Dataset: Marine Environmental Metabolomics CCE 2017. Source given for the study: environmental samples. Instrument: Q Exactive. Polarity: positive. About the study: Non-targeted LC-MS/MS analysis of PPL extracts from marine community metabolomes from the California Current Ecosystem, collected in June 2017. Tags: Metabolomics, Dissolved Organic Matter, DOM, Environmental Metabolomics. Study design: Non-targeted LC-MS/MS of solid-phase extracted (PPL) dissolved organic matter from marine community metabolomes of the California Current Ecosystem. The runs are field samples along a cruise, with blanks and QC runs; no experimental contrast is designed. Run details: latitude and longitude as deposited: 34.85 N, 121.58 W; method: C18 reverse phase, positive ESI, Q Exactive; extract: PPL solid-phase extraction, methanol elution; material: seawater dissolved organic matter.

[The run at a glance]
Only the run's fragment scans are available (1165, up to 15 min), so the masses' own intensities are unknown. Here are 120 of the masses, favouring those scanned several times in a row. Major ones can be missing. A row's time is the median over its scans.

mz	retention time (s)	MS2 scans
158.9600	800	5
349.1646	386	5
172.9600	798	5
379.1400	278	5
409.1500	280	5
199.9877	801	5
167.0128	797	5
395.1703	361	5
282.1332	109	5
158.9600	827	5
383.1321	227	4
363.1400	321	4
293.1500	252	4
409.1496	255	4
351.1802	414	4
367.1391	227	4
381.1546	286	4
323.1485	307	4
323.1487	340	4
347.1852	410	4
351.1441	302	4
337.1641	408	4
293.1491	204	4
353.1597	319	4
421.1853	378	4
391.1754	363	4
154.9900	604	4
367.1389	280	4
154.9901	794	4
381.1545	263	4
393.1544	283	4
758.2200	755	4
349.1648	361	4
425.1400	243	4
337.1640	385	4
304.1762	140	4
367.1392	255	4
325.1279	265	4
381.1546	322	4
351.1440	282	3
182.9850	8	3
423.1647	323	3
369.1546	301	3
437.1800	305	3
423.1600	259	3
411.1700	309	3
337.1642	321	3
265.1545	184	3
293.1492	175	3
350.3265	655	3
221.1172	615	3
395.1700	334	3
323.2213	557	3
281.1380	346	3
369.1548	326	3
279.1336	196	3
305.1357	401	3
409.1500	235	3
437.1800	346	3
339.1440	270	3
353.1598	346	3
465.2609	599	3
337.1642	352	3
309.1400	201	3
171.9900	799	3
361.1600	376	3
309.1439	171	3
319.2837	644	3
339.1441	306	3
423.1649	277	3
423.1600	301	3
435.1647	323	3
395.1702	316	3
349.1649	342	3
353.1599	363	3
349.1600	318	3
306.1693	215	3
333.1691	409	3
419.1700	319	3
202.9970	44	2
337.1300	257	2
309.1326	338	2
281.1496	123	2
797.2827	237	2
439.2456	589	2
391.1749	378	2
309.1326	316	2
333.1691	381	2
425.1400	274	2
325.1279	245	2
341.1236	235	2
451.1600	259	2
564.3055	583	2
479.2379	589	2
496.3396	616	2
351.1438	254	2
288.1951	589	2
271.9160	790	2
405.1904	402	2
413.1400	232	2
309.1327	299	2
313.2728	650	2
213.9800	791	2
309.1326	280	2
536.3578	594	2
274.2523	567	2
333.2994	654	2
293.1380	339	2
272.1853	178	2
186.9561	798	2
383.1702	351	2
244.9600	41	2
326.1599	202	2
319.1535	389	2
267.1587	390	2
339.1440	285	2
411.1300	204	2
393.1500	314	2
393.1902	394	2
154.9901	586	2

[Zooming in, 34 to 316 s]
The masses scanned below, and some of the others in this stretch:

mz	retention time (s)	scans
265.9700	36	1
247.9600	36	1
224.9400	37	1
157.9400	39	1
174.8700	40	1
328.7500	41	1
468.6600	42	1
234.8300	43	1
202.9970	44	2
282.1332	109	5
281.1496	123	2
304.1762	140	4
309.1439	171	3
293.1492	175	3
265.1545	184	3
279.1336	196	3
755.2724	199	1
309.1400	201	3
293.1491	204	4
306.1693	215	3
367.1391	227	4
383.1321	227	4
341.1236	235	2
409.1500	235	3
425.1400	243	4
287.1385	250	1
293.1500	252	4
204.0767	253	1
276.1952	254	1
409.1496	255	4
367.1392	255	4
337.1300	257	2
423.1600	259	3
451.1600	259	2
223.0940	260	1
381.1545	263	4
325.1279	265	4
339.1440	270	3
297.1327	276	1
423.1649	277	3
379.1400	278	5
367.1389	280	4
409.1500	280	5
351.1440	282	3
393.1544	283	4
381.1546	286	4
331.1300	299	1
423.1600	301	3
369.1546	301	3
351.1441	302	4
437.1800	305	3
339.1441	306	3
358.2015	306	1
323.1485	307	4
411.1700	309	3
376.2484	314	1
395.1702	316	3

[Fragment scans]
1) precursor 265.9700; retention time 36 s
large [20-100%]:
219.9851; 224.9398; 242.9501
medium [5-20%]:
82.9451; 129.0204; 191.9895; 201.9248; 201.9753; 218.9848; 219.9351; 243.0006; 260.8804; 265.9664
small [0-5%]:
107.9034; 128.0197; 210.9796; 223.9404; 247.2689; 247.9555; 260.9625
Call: Reads as inorganic or metal-containing ion.

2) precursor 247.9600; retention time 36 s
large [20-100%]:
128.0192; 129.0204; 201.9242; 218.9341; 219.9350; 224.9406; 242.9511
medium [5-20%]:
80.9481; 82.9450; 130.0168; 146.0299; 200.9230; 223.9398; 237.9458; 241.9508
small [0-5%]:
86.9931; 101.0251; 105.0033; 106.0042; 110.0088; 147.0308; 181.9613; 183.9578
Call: Reads as inorganic or metal-containing ion.

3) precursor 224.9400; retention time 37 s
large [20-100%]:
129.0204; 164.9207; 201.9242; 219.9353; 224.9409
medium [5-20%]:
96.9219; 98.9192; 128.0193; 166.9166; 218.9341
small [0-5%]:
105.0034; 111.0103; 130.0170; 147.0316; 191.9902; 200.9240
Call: Reads as inorganic or metal-containing ion.

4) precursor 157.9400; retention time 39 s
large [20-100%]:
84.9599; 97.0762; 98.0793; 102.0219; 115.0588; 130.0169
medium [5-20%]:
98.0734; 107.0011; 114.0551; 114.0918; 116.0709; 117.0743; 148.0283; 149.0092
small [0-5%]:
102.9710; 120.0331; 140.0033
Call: No confident match or formula.

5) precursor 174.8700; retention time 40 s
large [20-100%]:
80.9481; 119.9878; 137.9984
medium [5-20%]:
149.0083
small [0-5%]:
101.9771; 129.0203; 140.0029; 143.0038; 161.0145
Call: Reads as inorganic or metal-containing ion.

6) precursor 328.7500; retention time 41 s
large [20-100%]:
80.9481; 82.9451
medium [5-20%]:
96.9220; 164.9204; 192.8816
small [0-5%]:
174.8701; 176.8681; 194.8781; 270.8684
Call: Reads as inorganic or metal-containing ion.

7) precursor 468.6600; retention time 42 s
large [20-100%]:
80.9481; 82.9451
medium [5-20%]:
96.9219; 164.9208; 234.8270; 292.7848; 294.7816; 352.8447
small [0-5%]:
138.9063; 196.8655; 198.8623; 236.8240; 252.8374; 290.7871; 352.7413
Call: Reads as inorganic or metal-containing ion.

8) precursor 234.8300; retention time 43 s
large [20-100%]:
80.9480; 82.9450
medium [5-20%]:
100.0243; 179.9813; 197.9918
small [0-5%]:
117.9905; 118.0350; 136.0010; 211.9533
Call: Reads as inorganic or metal-containing ion.

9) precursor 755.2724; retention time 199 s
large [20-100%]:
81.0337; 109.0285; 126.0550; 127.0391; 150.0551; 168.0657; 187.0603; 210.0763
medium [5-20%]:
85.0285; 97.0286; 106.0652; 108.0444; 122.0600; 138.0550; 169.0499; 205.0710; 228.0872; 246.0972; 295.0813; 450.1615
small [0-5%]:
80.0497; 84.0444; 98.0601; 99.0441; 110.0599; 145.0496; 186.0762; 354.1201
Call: Ion formula probably C30H47N2O20+.
Fragment ions:
- m/z 80.0497 C5H6N+
- m/z 81.0337 C5H5O+
- m/z 85.0285 C4H5O2+
- m/z 97.0286 C5H5O2+
- m/z 98.0601 C5H8NO+
- m/z 106.0652 C7H8N+
- m/z 108.0444 C6H6NO+
- m/z 109.0285 C6H5O2+
- m/z 110.0599 C6H8NO+
- m/z 122.0600 C7H8NO+
- m/z 126.0550 C6H8NO2+
- m/z 127.0391 C6H7O3+
- m/z 138.0550 C7H8NO2+
- m/z 150.0551 C8H8NO2+
- m/z 168.0657 C8H10NO3+
- m/z 169.0499 C8H9O4+
- m/z 187.0603 C8H11O5+
- m/z 205.0710 C8H13O6+
- m/z 210.0763 C10H12NO4+
- m/z 228.0872 C10H14NO5+
- m/z 246.0972 C10H16NO6+
- m/z 295.0813 C14H15O7+
- m/z 354.1201 C16H20NO8+
- m/z 450.1615 C18H28NO12+

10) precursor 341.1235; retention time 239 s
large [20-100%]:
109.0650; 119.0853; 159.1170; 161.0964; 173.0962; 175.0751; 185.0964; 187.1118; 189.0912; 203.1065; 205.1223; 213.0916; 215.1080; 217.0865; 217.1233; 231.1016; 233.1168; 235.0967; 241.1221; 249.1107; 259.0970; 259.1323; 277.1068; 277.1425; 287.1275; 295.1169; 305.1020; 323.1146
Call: C16H21O8+; most likely C16H20O8 as [M+H]+. No structure assigned.
Fragment ions:
- m/z 109.0650 C7H9O+
- m/z 119.0853 C9H11+
- m/z 159.1170 C12H15+
- m/z 161.0964 C11H13O+
- m/z 173.0962 C12H13O+
- m/z 175.0751 C11H11O2+
- m/z 185.0964 C13H13O+
- m/z 187.1118 C13H15O+
- m/z 189.0912 C12H13O2+
- m/z 203.1065 C13H15O2+
- m/z 205.1223 C13H17O2+
- m/z 213.0916 C14H13O2+
- m/z 217.0865 C13H13O3+
- m/z 217.1233 C14H17O2+
- m/z 231.1016 C14H15O3+
- m/z 233.1168 C14H17O3+
- m/z 235.0967 C13H15O4+
- m/z 259.0970 C15H15O4+
- m/z 277.1068 C15H17O5+ (loss of CH2O2 + H2O)
- m/z 295.1169 C15H19O6+ (loss of CH2O2)
- m/z 305.1020 C16H17O6+ (loss of 2 H2O)

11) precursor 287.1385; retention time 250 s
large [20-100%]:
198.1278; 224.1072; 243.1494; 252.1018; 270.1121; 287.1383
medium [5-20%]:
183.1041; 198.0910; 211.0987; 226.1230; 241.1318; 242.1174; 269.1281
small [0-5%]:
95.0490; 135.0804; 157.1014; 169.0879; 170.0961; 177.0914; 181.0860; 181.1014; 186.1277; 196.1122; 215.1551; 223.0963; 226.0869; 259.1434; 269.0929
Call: C16H19N2O3+; most likely C16H18N2O3 as [M+H]+. No structure assigned.
Fragment ions:
- m/z 186.1277 C13H16N+
- m/z 198.0910 C13H12NO+ (loss of C3H7NO2)
- m/z 198.1278 C14H16N+ (loss of C2H3NO3)
- m/z 224.1072 C15H14NO+ (loss of CH5NO2)
- m/z 226.1230 C15H16NO+ (loss of CH3NO2)
- m/z 242.1174 C15H16NO2+ (loss of CH3NO)
- m/z 243.1494 C15H19N2O+ (loss of CO2)
- m/z 252.1018 C16H14NO2+ (loss of H2O + NH3)
- m/z 269.1281 C16H17N2O2+ (loss of H2O)
- m/z 270.1121 C16H16NO3+ (loss of NH3)
- m/z 287.1383 C16H19N2O3+ precursor

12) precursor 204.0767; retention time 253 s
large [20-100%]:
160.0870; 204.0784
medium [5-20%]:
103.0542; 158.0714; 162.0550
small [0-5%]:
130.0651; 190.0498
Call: C10H10N3O2+; most likely C10H9N3O2 as [M+H]+. No structure assigned.
Fragment ions:
- m/z 103.0542 C8H7+
- m/z 158.0714 C9H8N3+ (loss of CH2O2)
- m/z 160.0870 C9H10N3+ (loss of CO2)
- m/z 162.0550 C9H8NO2+ (loss of CH2N2)
- m/z 204.0784 C10H10N3O2+ precursor

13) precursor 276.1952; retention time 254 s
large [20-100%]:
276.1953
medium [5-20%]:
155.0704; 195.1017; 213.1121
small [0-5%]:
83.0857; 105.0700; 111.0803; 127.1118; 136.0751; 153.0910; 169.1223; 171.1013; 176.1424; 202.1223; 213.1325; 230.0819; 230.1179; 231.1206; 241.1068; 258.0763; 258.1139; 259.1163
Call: Ion formula probably C17H26NO2+.

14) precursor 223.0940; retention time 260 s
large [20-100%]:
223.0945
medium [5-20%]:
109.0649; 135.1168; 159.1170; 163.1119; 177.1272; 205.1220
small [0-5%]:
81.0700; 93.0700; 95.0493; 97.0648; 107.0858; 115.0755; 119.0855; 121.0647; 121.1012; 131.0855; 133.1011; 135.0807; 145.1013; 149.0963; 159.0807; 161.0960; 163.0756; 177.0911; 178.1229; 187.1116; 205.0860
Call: C10H16NaO4+; most likely C10H16O4 as [M+Na]+. No structure assigned.
Fragment ions:
- m/z 81.0700 C6H9+
- m/z 93.0700 C7H9+
- m/z 95.0493 C6H7O+
- m/z 97.0648 C6H9O+
- m/z 107.0858 C8H11+
- m/z 109.0649 C7H9O+
- m/z 115.0755 C6H11O2+
- m/z 119.0855 C9H11+
- m/z 121.0647 C8H9O+
- m/z 121.1012 C9H13+
- m/z 131.0855 C10H11+
- m/z 135.0807 C9H11O+
- m/z 149.0963 C10H13O+
- m/z 163.0756 C10H11O2+
- m/z 223.0945 C10H16NaO4+ precursor

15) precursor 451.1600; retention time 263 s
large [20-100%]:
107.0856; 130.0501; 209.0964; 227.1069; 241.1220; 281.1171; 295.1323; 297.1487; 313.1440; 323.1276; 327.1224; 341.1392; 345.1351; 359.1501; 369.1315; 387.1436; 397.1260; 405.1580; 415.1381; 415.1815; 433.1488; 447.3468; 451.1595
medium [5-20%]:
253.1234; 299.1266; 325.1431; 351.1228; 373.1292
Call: Ion formula C22H27O10+; adduct and structure open.
Fragment ions:
- m/z 107.0856 C8H11+
- m/z 209.0964 C15H13O+
- m/z 227.1069 C15H15O2+
- m/z 241.1220 C16H17O2+
- m/z 253.1234 C17H17O2+
- m/z 281.1171 C18H17O3+
- m/z 295.1323 C19H19O3+
- m/z 297.1487 C19H21O3+
- m/z 299.1266 C18H19O4+
- m/z 313.1440 C19H21O4+
- m/z 323.1276 C20H19O4+
- m/z 325.1431 C20H21O4+
- m/z 327.1224 C19H19O5+
- m/z 341.1392 C20H21O5+
- m/z 351.1228 C21H19O5+
- m/z 359.1501 C20H23O6+ (loss of C2H4O4)
- m/z 373.1292 C20H21O7+ (loss of C2H6O3)
- m/z 387.1436 C21H23O7+ (loss of CH2O2 + H2O)
- m/z 415.1381 C22H23O8+ (loss of 2 H2O)
- m/z 433.1488 C22H25O9+ (loss of H2O)
- m/z 451.1595 C22H27O10+ precursor

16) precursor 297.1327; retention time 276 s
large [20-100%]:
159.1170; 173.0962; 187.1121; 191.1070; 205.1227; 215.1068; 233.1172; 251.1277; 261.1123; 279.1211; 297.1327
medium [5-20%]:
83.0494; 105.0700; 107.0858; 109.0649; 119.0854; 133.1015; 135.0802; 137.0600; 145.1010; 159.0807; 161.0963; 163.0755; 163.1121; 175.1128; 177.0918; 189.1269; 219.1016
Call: C15H21O6+; most likely C15H20O6 as [M+H]+. No structure assigned.
Fragment ions:
- m/z 83.0494 C5H7O+
- m/z 105.0700 C8H9+
- m/z 107.0858 C8H11+
- m/z 109.0649 C7H9O+
- m/z 119.0854 C9H11+
- m/z 133.1015 C10H13+
- m/z 135.0802 C9H11O+
- m/z 137.0600 C8H9O2+
- m/z 145.1010 C11H13+
- m/z 159.0807 C11H11O+
- m/z 159.1170 C12H15+
- m/z 161.0963 C11H13O+
- m/z 163.0755 C10H11O2+
- m/z 163.1121 C11H15O+
- m/z 173.0962 C12H13O+
- m/z 177.0918 C11H13O2+
- m/z 187.1121 C13H15O+
- m/z 189.1269 C13H17O+
- m/z 191.1070 C12H15O2+
- m/z 205.1227 C13H17O2+ (loss of C2H4O4)
- m/z 215.1068 C14H15O2+
- m/z 219.1016 C13H15O3+ (loss of C2H6O3)
- m/z 233.1172 C14H17O3+ (loss of CH2O2 + H2O)
- m/z 251.1277 C14H19O4+ (loss of CH2O2)
- m/z 261.1123 C15H17O4+ (loss of 2 H2O)
- m/z 297.1327 C15H21O6+ precursor

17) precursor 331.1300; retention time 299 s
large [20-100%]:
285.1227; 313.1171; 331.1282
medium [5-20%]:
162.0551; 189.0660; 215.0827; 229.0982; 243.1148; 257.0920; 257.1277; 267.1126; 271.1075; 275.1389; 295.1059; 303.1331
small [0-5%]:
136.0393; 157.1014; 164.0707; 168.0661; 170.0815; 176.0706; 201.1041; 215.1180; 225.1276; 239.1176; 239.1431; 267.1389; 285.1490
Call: Ion formula C17H19N2O5+; adduct and structure open.
Fragment ions:
- m/z 136.0393 C7H6NO2+
- m/z 157.1014 C12H13+
- m/z 162.0551 C9H8NO2+
- m/z 164.0707 C9H10NO2+
- m/z 168.0661 C8H10NO3+
- m/z 170.0815 C8H12NO3+
- m/z 176.0706 C10H10NO2+
- m/z 189.0660 C10H9N2O2+
- m/z 215.1180 C13H15N2O+
- m/z 225.1276 C16H17O+
- m/z 229.0982 C13H13N2O2+
- m/z 239.1176 C15H15N2O+ (loss of C2H4O4)
- m/z 257.0920 C14H13N2O3+ (loss of C3H6O2)
- m/z 257.1277 C15H17N2O2+ (loss of C2H2O3)
- m/z 267.1126 C16H15N2O2+ (loss of CH2O2 + H2O)
- m/z 271.1075 C15H15N2O3+ (loss of C2H4O2)
- m/z 275.1389 C15H19N2O3+ (loss of C2O2)
- m/z 285.1227 C16H17N2O3+ (loss of CH2O2)
- m/z 303.1331 C16H19N2O4+ (loss of CO)
- m/z 313.1171 C17H17N2O4+ (loss of H2O)
- m/z 331.1282 C17H19N2O5+ precursor

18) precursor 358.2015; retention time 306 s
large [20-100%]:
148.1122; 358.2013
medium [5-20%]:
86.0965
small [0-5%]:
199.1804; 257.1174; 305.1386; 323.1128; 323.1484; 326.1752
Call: Ion formula C21H28NO4+; adduct and structure open.
Fragment ions:
- m/z 86.0965 C5H12N+
- m/z 148.1122 C10H14N+
- m/z 358.2013 C21H28NO4+ precursor

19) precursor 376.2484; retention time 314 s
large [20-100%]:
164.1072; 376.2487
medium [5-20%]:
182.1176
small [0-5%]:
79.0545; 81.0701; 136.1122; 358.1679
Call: Ion formula C22H34NO4+; adduct and structure open.
Fragment ions:
- m/z 136.1122 C9H14N+
- m/z 164.1072 C10H14NO+
- m/z 182.1176 C10H16NO2+
- m/z 376.2487 C22H34NO4+ precursor

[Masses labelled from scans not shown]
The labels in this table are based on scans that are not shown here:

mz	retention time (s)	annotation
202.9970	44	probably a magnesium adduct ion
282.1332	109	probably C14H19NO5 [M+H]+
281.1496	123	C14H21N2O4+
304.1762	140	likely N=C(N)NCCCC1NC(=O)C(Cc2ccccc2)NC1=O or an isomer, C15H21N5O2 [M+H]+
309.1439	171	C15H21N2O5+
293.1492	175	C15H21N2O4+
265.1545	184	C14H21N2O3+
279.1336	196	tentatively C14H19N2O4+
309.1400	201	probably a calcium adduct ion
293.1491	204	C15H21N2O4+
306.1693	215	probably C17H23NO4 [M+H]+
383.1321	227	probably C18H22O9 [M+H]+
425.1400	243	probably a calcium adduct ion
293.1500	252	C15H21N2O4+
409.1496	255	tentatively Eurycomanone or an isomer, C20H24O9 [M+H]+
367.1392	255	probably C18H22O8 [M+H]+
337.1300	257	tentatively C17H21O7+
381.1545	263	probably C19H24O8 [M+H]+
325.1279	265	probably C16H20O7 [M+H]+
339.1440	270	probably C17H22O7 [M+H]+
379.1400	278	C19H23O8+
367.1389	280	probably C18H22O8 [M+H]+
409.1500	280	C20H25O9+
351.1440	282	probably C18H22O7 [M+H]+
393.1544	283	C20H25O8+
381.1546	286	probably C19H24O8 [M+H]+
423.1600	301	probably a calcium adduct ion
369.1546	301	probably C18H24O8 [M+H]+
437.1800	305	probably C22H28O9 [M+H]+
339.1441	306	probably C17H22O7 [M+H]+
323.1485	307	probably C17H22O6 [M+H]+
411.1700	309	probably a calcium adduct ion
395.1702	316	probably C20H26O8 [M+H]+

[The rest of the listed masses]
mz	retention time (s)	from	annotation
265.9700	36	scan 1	probably an inorganic or metal-containing ion
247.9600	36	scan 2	probably an inorganic or metal-containing ion
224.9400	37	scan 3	probably an inorganic or metal-containing ion
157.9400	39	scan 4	not assigned
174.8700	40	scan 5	probably an inorganic or metal-containing ion
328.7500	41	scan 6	probably an inorganic or metal-containing ion
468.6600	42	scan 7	probably an inorganic or metal-containing ion
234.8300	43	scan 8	probably an inorganic or metal-containing ion
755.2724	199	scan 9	tentatively C30H47N2O20+
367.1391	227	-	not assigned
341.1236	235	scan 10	probably C16H20O8 [M+H]+
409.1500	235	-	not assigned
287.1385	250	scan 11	probably C16H18N2O3 [M+H]+
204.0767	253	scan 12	probably C10H9N3O2 [M+H]+
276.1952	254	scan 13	tentatively C17H26NO2+
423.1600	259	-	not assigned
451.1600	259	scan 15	C22H27O10+
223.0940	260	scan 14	probably C10H16O4 [M+Na]+
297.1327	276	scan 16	probably C15H20O6 [M+H]+
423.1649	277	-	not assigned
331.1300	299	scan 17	C17H19N2O5+
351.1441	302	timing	probably [M+H-H2O]+ of the molecule that gives 369.1546 (C18H24O8)
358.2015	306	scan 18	C21H28NO4+
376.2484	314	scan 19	C22H34NO4+

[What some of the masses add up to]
- At 301 s, 2 masses probably come from one molecule, C18H24O8: 369.1546 [M+H]+ and 351.1441 [M+H-H2O]+.